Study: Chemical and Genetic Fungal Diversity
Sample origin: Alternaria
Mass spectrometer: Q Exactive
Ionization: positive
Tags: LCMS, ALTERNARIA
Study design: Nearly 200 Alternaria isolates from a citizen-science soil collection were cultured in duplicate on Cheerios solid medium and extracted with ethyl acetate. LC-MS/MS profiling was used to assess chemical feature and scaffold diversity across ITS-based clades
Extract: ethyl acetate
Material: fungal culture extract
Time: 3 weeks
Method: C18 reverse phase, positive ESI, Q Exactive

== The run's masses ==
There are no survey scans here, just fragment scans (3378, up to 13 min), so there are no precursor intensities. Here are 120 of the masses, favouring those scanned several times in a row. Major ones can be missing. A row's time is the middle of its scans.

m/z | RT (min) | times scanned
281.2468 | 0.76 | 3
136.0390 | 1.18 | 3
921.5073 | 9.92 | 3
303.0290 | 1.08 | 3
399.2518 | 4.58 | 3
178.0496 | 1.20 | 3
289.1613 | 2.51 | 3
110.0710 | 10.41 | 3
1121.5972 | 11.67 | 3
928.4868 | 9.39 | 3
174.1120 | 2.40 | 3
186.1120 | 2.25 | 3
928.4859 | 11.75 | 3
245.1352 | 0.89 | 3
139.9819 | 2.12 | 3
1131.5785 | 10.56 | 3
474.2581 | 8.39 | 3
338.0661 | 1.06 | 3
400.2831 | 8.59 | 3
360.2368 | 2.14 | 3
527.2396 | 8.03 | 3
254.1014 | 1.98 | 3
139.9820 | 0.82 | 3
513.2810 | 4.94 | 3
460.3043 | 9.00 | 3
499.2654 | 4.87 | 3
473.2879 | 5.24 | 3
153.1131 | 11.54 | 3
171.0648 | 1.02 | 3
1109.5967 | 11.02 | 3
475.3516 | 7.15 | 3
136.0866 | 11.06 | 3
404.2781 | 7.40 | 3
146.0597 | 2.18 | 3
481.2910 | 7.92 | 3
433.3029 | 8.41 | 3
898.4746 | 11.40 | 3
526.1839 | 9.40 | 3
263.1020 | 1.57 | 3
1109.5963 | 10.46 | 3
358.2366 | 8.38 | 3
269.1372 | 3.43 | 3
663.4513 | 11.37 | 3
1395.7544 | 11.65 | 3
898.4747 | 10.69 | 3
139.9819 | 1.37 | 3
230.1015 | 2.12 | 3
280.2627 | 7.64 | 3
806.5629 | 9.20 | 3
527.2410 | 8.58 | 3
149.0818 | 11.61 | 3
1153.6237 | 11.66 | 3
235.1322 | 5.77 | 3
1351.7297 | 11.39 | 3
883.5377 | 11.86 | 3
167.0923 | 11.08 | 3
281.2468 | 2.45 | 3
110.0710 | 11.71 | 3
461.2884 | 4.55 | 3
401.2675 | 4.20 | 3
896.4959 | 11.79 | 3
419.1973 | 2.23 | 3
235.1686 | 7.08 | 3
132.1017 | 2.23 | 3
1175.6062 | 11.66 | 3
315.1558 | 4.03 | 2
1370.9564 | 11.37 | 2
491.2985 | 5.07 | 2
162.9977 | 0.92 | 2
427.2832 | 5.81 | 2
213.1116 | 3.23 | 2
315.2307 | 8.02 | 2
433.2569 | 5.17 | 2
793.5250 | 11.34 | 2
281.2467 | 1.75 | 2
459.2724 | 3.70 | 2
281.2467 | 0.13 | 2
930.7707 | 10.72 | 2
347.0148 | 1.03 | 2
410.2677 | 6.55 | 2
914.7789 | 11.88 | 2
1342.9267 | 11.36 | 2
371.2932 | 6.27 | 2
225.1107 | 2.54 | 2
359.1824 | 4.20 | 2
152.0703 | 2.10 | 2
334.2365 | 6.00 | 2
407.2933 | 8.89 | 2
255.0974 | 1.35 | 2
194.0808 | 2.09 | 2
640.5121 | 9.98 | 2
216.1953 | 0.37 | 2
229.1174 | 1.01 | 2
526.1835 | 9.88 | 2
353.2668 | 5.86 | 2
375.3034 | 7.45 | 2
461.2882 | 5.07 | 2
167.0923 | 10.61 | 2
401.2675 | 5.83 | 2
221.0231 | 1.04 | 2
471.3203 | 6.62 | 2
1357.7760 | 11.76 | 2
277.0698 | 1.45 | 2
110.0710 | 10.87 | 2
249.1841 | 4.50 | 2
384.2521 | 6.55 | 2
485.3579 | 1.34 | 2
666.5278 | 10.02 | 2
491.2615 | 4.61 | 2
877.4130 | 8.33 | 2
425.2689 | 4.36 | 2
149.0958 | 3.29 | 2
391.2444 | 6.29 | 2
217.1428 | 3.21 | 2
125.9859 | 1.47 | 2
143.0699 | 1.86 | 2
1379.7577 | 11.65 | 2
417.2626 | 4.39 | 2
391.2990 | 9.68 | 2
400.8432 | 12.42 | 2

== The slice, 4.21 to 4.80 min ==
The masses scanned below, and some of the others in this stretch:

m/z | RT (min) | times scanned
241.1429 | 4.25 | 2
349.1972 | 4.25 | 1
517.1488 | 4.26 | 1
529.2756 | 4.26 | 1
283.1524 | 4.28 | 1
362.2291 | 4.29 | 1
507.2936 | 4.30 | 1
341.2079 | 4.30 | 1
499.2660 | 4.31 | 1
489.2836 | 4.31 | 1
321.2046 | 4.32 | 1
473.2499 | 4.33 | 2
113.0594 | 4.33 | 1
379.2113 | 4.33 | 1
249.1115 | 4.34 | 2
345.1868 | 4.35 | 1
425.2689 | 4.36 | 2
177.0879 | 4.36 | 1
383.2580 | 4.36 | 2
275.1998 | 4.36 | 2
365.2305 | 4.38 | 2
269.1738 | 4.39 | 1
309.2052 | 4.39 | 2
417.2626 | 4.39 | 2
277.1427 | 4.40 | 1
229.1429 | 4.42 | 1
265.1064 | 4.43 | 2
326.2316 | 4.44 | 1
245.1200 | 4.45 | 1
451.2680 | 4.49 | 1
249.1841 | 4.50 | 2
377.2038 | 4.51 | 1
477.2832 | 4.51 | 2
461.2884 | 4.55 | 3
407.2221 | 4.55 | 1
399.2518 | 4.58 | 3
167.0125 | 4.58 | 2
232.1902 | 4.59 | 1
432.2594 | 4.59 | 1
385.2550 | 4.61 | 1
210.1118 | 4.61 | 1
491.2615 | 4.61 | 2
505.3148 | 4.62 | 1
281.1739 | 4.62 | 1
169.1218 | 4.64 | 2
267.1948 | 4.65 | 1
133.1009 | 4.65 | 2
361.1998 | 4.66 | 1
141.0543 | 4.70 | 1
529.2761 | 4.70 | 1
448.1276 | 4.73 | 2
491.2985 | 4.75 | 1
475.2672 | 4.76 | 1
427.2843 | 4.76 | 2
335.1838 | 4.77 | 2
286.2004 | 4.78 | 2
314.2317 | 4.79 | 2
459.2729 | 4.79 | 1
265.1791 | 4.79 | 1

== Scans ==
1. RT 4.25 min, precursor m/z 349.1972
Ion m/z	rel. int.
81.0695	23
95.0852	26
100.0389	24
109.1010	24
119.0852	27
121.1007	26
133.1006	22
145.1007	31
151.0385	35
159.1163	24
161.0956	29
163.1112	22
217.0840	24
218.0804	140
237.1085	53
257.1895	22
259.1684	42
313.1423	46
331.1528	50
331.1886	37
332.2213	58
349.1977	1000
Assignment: Best ion formula, uncertain: C18H30NaO5+. A better scan would help confirm this.
Peaks:
- m/z 81.0695 C6H9+
- m/z 95.0852 C7H11+
- m/z 109.1010 C8H13+
- m/z 119.0852 C9H11+
- m/z 133.1006 C10H13+
- m/z 145.1007 C11H13+
- m/z 151.0385 C8H7O3+
- m/z 159.1163 C12H15+
- m/z 161.0956 C11H13O+
- m/z 163.1112 C11H15O+
- m/z 237.1085 C11H18NaO4+
- m/z 257.1895 C18H25O+
- m/z 259.1684 C17H23O2+
- m/z 349.1977 precursor

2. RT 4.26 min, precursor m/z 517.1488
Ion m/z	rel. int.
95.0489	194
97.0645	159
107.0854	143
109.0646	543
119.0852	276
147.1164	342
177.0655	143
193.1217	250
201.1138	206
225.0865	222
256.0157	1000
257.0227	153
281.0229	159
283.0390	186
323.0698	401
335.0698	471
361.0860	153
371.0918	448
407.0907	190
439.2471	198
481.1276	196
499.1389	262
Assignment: Reads as metal adduct ion.

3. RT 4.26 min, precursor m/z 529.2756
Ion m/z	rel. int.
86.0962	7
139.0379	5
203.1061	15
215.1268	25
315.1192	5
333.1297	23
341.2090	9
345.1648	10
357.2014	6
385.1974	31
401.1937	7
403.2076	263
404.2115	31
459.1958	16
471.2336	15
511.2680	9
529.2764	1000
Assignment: Ion C28H42NaO8+, likely [M+Na]+ of C28H42O8; structure open.
Peaks:
- m/z 203.1061 C13H15O2+
- m/z 215.1268 C11H19O4+
- m/z 333.1297 C16H22NaO6+
- m/z 385.1974 C21H30NaO5+
- m/z 403.2076 C21H32NaO6+
- m/z 471.2336 C25H36NaO7+
- m/z 529.2764 precursor

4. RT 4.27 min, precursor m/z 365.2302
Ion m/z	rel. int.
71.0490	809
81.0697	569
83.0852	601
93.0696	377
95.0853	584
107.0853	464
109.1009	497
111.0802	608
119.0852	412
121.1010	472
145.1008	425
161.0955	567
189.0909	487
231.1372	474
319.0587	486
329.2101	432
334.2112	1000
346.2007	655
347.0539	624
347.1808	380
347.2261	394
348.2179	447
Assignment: Ion C21H33O5+, likely [M+H]+ of C21H32O5; structure open. A better scan would help confirm this.
Peaks:
- m/z 71.0490 C4H7O+
- m/z 81.0697 C6H9+
- m/z 83.0852 C6H11+
- m/z 93.0696 C7H9+
- m/z 95.0853 C7H11+
- m/z 107.0853 C8H11+
- m/z 109.1009 C8H13+
- m/z 111.0802 C7H11O+
- m/z 119.0852 C9H11+
- m/z 145.1008 C11H13+
- m/z 161.0955 C11H13O+
- m/z 189.0909 C12H13O2+
- m/z 231.1372 C15H19O2+
- m/z 329.2101 C21H29O3+

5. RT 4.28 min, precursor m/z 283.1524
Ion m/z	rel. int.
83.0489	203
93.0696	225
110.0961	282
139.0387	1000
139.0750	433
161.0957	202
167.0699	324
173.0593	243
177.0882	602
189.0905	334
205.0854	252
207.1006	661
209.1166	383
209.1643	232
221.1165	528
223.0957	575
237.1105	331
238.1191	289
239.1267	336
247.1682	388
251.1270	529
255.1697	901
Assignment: Mass differences fit CH4O to 251.1270, C2H6O to 237.1105. By mass alone: 139.0387 C7H7O3+, 110.0961 C7H12N+, 93.0696 C7H9+, 83.0489 C5H7O+.

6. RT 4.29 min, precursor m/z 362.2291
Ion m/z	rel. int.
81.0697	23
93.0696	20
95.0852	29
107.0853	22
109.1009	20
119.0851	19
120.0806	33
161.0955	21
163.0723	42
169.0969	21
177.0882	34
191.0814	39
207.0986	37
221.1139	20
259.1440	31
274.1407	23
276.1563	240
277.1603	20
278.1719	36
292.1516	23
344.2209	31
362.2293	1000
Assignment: Best ion formula, uncertain: C19H33NNaO4+.
Peaks:
- m/z 81.0697 C6H9+
- m/z 93.0696 C7H9+
- m/z 95.0852 C7H11+
- m/z 107.0853 C8H11+
- m/z 109.1009 C8H13+
- m/z 119.0851 C9H11+
- m/z 120.0806 C8H10N+
- m/z 161.0955 C11H13O+
- m/z 163.0723 C8H12NaO2+
- m/z 177.0882 C9H14NaO2+
- m/z 207.0986 C10H16NaO3+
- m/z 221.1139 C11H18NaO3+
- m/z 274.1407 C14H21NNaO3+
- m/z 276.1563 C14H23NNaO3+
- m/z 278.1719 C14H25NNaO3+
- m/z 292.1516 C14H23NNaO4+
- m/z 362.2293 precursor

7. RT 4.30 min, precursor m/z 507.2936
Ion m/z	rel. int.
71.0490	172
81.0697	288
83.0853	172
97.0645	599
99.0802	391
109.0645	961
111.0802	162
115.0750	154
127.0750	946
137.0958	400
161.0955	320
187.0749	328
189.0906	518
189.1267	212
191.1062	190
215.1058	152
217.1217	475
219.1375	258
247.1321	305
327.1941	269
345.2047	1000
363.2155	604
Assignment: Appears at about the same time as scan 3, and together they fit one molecule, C28H42O8, as [M+Na]+ there and [M+H]+ here. The ion is then C28H43O8+.
Peaks:
- m/z 71.0490 C4H7O+
- m/z 81.0697 C6H9+
- m/z 83.0853 C6H11+
- m/z 97.0645 C6H9O+
- m/z 99.0802 C6H11O+
- m/z 109.0645 C7H9O+
- m/z 111.0802 C7H11O+
- m/z 115.0750 C6H11O2+
- m/z 127.0750 C7H11O2+
- m/z 137.0958 C9H13O+
- m/z 161.0955 C11H13O+
- m/z 187.0749 C12H11O2+
- m/z 189.0906 C12H13O2+
- m/z 189.1267 C13H17O+
- m/z 191.1062 C12H15O2+
- m/z 215.1058 C14H15O2+
- m/z 217.1217 C14H17O2+
- m/z 219.1375 C14H19O2+
- m/z 247.1321 C15H19O3+
- m/z 327.1941 C21H27O3+
- m/z 345.2047 C21H29O4+
- m/z 363.2155 C21H31O5+

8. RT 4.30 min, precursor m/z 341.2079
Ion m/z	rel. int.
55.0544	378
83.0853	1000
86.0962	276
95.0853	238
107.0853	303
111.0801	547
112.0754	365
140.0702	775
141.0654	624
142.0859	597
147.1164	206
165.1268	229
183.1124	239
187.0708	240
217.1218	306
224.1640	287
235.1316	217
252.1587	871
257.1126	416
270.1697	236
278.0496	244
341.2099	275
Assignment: By mass alone: 165.1268 C11H17O+, 147.1164 C11H15+, 142.0859 C7H12NO2+, 141.0654 C6H9N2O2+, 140.0702 C7H10NO2+, 112.0754 C6H10NO+, 111.0801 C7H11O+, 107.0853 C8H11+, 95.0853 C7H11+, 86.0962 C5H12N+, 83.0853 C6H11+, 55.0544 C4H7+. Commonly read as 86.0962 (leucine or isoleucine immonium), though other structures fit.

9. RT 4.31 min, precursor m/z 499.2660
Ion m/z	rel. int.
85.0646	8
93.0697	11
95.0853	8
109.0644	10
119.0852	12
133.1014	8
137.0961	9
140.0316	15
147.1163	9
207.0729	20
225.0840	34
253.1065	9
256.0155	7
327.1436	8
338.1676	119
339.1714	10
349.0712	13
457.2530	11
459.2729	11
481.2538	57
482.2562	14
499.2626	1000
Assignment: Best ion formula, uncertain: C27H40NaO7+. Another ion of the same compound would help confirm this.

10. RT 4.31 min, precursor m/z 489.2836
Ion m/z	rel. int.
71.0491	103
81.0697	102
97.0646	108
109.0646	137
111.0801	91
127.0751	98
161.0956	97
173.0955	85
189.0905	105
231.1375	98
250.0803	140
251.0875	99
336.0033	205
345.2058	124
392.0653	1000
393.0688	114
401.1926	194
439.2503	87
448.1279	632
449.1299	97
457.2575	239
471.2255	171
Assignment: The ion is C28H41O7+. A better scan would help confirm this. Some main peaks are unassigned, so the spectrum may be mixed.

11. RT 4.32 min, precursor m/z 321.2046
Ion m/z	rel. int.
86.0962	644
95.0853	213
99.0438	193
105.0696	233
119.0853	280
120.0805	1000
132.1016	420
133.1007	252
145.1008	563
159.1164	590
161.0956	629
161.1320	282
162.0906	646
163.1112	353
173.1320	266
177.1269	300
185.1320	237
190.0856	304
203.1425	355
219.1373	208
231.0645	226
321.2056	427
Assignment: By mass alone: 173.1320 C13H17+, 163.1112 C11H15O+, 161.1320 C12H17+, 159.1164 C12H15+, 145.1008 C11H13+, 133.1007 C10H13+, 132.1016 C6H14NO2+, 120.0805 C8H10N+, 119.0853 C9H11+, 105.0696 C8H9+, 99.0438 C5H7O2+, 95.0853 C7H11+, 86.0962 C5H12N+. Commonly read as 120.0805 (phenylalanine immonium), 86.0962 (leucine or isoleucine immonium), though other structures fit.

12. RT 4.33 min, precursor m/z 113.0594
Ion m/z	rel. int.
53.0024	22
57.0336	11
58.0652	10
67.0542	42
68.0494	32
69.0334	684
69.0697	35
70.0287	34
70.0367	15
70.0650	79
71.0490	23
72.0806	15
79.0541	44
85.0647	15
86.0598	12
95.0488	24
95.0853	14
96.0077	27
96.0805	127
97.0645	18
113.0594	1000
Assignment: By mass alone: 79.0541 C6H7+, 69.0697 C5H9+, 69.0334 C4H5O+, 67.0542 C5H7+.

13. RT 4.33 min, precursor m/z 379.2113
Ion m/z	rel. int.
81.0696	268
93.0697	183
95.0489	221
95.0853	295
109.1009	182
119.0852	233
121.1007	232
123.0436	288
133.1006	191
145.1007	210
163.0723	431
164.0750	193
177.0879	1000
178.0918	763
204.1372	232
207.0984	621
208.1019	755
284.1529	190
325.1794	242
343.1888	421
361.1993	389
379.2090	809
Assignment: Ion C21H31O6+, likely [M+H]+ of C21H30O6; structure open.
Chance of each structure for C21H30O6 [M+H]+:
- Bicycloalternarene D, CC(=CCCC(C)(O)C1CC2=C(CCC(O)C2=O)O1)CCC=C(C)C(=O)O 0.04
- Bicycloalternarene C, CC(=CCCC(C)(O)C1CC2=C(O1)C(O)CCC2=O)CCC=C(C)C(=O)O 0.03
- Bicycloalternarene F, CC(=CCCC1(C)OC2=C(CC1O)C(=O)CCC2O)CCC=C(C)C(=O)O 0.03
- something else 0.90
Peaks:
- m/z 81.0696 C6H9+
- m/z 93.0697 C7H9+
- m/z 95.0489 C6H7O+
- m/z 95.0853 C7H11+
- m/z 109.1009 C8H13+
- m/z 119.0852 C9H11+
- m/z 123.0436 C7H7O2+
- m/z 133.1006 C10H13+
- m/z 145.1007 C11H13+
- m/z 325.1794 C21H25O3+
- m/z 343.1888 C21H27O4+
- m/z 361.1993 C21H29O5+
- m/z 379.2090 precursor

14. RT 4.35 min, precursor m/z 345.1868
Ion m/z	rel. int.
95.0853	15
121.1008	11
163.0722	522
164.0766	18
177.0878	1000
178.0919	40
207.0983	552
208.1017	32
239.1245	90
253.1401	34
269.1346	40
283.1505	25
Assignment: Best ion formula, uncertain: C13H25N6O5+. Another ion of the same compound would help confirm this.
Peaks:
- m/z 163.0722 C6H7N6+
- m/z 177.0878 C7H9N6+
- m/z 239.1245 C9H15N6O2+

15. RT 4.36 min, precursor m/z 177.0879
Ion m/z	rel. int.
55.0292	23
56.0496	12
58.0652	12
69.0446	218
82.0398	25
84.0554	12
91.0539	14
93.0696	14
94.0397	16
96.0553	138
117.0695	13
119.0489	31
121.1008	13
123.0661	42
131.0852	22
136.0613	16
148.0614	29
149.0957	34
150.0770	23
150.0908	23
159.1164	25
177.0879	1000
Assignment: Best ion formula, uncertain: C7H9N6+.
Peaks:
- m/z 55.0292 C2H3N2+
- m/z 56.0496 C3H6N+
- m/z 69.0446 C3H5N2+
- m/z 82.0398 C3H4N3+
- m/z 84.0554 C3H6N3+
- m/z 94.0397 C4H4N3+
- m/z 96.0553 C4H6N3+
- m/z 123.0661 C5H7N4+
- m/z 136.0613 C5H6N5+
- m/z 148.0614 C6H6N5+
- m/z 150.0770 C6H8N5+
- m/z 177.0879 precursor

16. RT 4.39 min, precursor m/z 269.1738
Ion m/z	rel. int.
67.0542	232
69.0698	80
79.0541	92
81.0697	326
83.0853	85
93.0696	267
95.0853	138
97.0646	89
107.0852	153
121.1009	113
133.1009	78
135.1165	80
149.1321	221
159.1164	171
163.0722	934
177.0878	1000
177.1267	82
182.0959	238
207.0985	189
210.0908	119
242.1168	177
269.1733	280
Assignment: Best ion formula, uncertain: C15H25O4+. Some main peaks are unassigned, so the spectrum may be mixed.

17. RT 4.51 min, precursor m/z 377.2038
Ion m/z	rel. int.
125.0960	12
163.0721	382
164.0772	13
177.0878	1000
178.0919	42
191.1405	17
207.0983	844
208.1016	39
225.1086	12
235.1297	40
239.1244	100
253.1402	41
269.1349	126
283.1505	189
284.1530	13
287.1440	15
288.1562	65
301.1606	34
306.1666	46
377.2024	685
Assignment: Ion C18H30N2NaO5+, likely [M+Na]+ of C18H30N2O5; structure open. Another ion of the same compound would help confirm this.
Peaks:
- m/z 163.0721 C8H12NaO2+
- m/z 177.0878 C9H14NaO2+
- m/z 207.0983 C10H16NaO3+
- m/z 235.1297 C12H20NaO3+
- m/z 239.1244 C11H20NaO4+
- m/z 253.1402 C12H22NaO4+
- m/z 269.1349 C12H22NaO5+
- m/z 283.1505 C13H24NaO5+
- m/z 288.1562 C15H23NNaO3+
- m/z 306.1666 C15H25NNaO4+
- m/z 377.2024 precursor

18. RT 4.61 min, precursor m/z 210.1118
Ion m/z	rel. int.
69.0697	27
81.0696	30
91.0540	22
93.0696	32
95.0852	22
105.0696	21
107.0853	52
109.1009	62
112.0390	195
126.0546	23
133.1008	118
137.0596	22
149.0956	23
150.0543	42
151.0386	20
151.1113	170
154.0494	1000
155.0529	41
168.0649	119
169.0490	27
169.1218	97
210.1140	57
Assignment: Ion C11H16NO3+, likely [M+H]+ of C11H15NO3; structure open.
Peaks:
- m/z 107.0853 C8H11+
- m/z 109.1009 C8H13+
- m/z 112.0390 C5H6NO2+
- m/z 133.1008 C10H13+
- m/z 150.0543 C8H8NO2+
- m/z 151.1113 C10H15O+
- m/z 154.0494 C7H8NO3+
- m/z 168.0649 C8H10NO3+
- m/z 210.1140 precursor

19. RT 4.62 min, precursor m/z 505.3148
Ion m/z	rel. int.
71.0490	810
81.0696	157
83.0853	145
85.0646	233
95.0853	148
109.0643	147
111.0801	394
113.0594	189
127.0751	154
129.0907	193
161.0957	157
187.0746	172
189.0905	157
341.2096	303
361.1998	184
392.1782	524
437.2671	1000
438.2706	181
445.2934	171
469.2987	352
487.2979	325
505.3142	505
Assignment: Best ion formula, uncertain: C29H45O7+.
Peaks:
- m/z 71.0490 C4H7O+
- m/z 81.0696 C6H9+
- m/z 83.0853 C6H11+
- m/z 85.0646 C5H9O+
- m/z 95.0853 C7H11+
- m/z 109.0643 C7H9O+
- m/z 111.0801 C7H11O+
- m/z 113.0594 C6H9O2+
- m/z 127.0751 C7H11O2+
- m/z 129.0907 C7H13O2+
- m/z 161.0957 C11H13O+
- m/z 187.0746 C12H11O2+
- m/z 189.0905 C12H13O2+
- m/z 341.2096 C22H29O3+
- m/z 361.1998 C21H29O5+
- m/z 437.2671 C28H37O4+
- m/z 445.2934 C27H41O5+
- m/z 505.3142 precursor

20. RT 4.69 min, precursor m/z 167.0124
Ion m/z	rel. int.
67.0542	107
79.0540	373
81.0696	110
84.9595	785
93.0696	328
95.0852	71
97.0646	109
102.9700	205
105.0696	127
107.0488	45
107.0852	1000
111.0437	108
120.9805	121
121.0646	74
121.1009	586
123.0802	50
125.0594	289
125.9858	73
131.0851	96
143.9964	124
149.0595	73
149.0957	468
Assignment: Reads as inorganic or metal-containing ion. A better scan would help confirm this.

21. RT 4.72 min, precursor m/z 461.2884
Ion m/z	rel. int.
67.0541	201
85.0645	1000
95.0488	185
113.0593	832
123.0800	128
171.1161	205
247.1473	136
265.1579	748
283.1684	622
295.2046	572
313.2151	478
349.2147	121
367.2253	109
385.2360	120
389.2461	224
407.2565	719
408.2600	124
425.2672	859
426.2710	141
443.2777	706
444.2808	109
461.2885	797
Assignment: The ion is C27H41O6+.
Peaks:
- m/z 67.0541 C5H7+
- m/z 85.0645 C5H9O+
- m/z 95.0488 C6H7O+
- m/z 113.0593 C6H9O2+
- m/z 123.0800 C8H11O+
- m/z 171.1161 C13H15+
- m/z 247.1473 C19H19+
- m/z 283.1684 C19H23O2+
- m/z 295.2046 C21H27O+
- m/z 313.2151 C21H29O2+
- m/z 349.2147 C24H29O2+
- m/z 367.2253 C24H31O3+
- m/z 385.2360 C24H33O4+
- m/z 389.2461 C27H33O2+
- m/z 407.2565 C27H35O3+
- m/z 425.2672 C27H37O4+
- m/z 443.2777 C27H39O5+
- m/z 461.2885 precursor

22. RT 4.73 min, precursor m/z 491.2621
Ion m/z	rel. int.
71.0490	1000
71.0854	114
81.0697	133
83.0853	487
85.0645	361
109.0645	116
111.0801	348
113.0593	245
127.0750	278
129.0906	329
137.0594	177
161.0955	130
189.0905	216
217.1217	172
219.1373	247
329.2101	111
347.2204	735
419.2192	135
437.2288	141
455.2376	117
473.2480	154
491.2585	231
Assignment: The ion is C27H39O8+. Likely class: Steroids and steroid derivatives.
Peaks:
- m/z 71.0490 C4H7O+
- m/z 71.0854 C5H11+
- m/z 81.0697 C6H9+
- m/z 83.0853 C6H11+
- m/z 85.0645 C5H9O+
- m/z 109.0645 C7H9O+
- m/z 111.0801 C7H11O+
- m/z 113.0593 C6H9O2+
- m/z 127.0750 C7H11O2+
- m/z 129.0906 C7H13O2+
- m/z 137.0594 C8H9O2+
- m/z 161.0955 C11H13O+
- m/z 189.0905 C12H13O2+
- m/z 217.1217 C14H17O2+
- m/z 219.1373 C14H19O2+
- m/z 329.2101 C21H29O3+
- m/z 347.2204 C21H31O4+
- m/z 419.2192 C27H31O4+
- m/z 491.2585 precursor

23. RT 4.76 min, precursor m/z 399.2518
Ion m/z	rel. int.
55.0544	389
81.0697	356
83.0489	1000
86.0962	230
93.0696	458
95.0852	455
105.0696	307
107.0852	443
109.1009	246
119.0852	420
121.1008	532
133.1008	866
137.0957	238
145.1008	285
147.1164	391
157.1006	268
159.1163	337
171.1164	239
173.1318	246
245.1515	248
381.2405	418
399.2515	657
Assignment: Mass differences fit H2O to 381.2405. By mass alone: 173.1318 C13H17+, 171.1164 C13H15+, 159.1163 C12H15+, 157.1006 C12H13+, 147.1164 C11H15+, 145.1008 C11H13+, 137.0957 C9H13O+, 133.1008 C10H13+, 119.0852 C9H11+, 109.1009 C8H13+, 107.0852 C8H11+, 105.0696 C8H9+, 95.0852 C7H11+, 93.0696 C7H9+, 86.0962 C5H12N+, 83.0489 C5H7O+, 81.0697 C6H9+, 55.0544 C4H7+. Commonly read as 86.0962 (leucine or isoleucine immonium), though other structures fit.

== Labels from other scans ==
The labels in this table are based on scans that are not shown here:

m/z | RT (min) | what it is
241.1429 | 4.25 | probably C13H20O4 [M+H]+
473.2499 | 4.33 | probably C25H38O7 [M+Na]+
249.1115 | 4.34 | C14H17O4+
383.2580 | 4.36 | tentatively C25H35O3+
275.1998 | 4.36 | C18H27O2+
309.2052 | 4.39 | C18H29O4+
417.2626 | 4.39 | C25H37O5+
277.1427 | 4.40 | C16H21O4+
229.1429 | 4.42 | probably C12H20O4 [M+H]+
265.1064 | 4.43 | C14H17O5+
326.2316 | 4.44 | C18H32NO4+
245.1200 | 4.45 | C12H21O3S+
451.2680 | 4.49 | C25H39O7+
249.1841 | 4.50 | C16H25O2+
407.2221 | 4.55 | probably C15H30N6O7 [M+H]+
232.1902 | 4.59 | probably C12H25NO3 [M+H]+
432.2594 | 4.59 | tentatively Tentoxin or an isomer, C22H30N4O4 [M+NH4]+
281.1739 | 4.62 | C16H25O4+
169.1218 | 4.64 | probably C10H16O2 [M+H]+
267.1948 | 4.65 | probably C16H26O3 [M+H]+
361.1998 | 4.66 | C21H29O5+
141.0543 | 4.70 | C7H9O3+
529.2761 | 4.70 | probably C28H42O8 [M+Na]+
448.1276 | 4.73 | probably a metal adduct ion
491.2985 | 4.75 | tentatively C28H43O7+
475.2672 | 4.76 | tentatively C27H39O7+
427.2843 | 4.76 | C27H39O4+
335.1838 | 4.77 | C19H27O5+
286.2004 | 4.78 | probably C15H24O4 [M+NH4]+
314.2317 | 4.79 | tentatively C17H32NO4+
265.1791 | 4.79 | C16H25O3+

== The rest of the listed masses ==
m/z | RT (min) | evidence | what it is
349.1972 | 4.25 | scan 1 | tentatively C18H30NaO5+
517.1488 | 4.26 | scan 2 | probably a metal adduct ion
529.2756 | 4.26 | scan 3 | probably C28H42O8 [M+Na]+
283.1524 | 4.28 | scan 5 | no label
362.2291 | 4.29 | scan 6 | tentatively C19H33NNaO4+
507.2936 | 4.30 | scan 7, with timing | probably [M+H]+ of the molecule that gives 529.2756 (C28H42O8)
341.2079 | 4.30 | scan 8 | no label
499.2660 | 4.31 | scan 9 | tentatively C27H40NaO7+
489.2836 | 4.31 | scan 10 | probably C28H41O7+ (the spectrum may be mixed)
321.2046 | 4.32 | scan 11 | no label
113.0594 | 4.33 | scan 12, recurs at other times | no label (perhaps background, or a peak's tail)
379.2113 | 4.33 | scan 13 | probably C21H30O6 [M+H]+
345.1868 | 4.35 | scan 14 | tentatively C13H25N6O5+
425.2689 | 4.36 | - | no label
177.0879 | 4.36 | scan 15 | tentatively C7H9N6+
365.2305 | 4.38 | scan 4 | probably C21H32O5 [M+H]+
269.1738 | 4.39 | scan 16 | tentatively C15H25O4+ (the spectrum may be mixed)
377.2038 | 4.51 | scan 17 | probably C18H30N2O5 [M+Na]+
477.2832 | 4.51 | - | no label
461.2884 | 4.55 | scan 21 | C27H41O6+
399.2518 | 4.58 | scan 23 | no label
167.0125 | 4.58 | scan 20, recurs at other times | probably an inorganic or metal-containing ion (perhaps background, or a peak's tail)
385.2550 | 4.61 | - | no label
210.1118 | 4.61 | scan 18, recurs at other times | probably C11H15NO3 [M+H]+ (perhaps background, or a peak's tail)
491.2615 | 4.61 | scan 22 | C27H39O8+
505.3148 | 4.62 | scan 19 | tentatively C29H45O7+
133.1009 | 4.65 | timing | probably [M+H-2H2O]+ of the molecule that gives 169.1218 (C10H16O2)
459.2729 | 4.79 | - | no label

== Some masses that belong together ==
- At 4.26 min, 2 masses probably come from one molecule, C28H42O8: 529.2756 [M+Na]+ and 507.2936 [M+H]+.
- At 4.64 min, 2 masses probably come from one molecule, C10H16O2: 169.1218 [M+H]+ and 133.1009 [M+H-2H2O]+.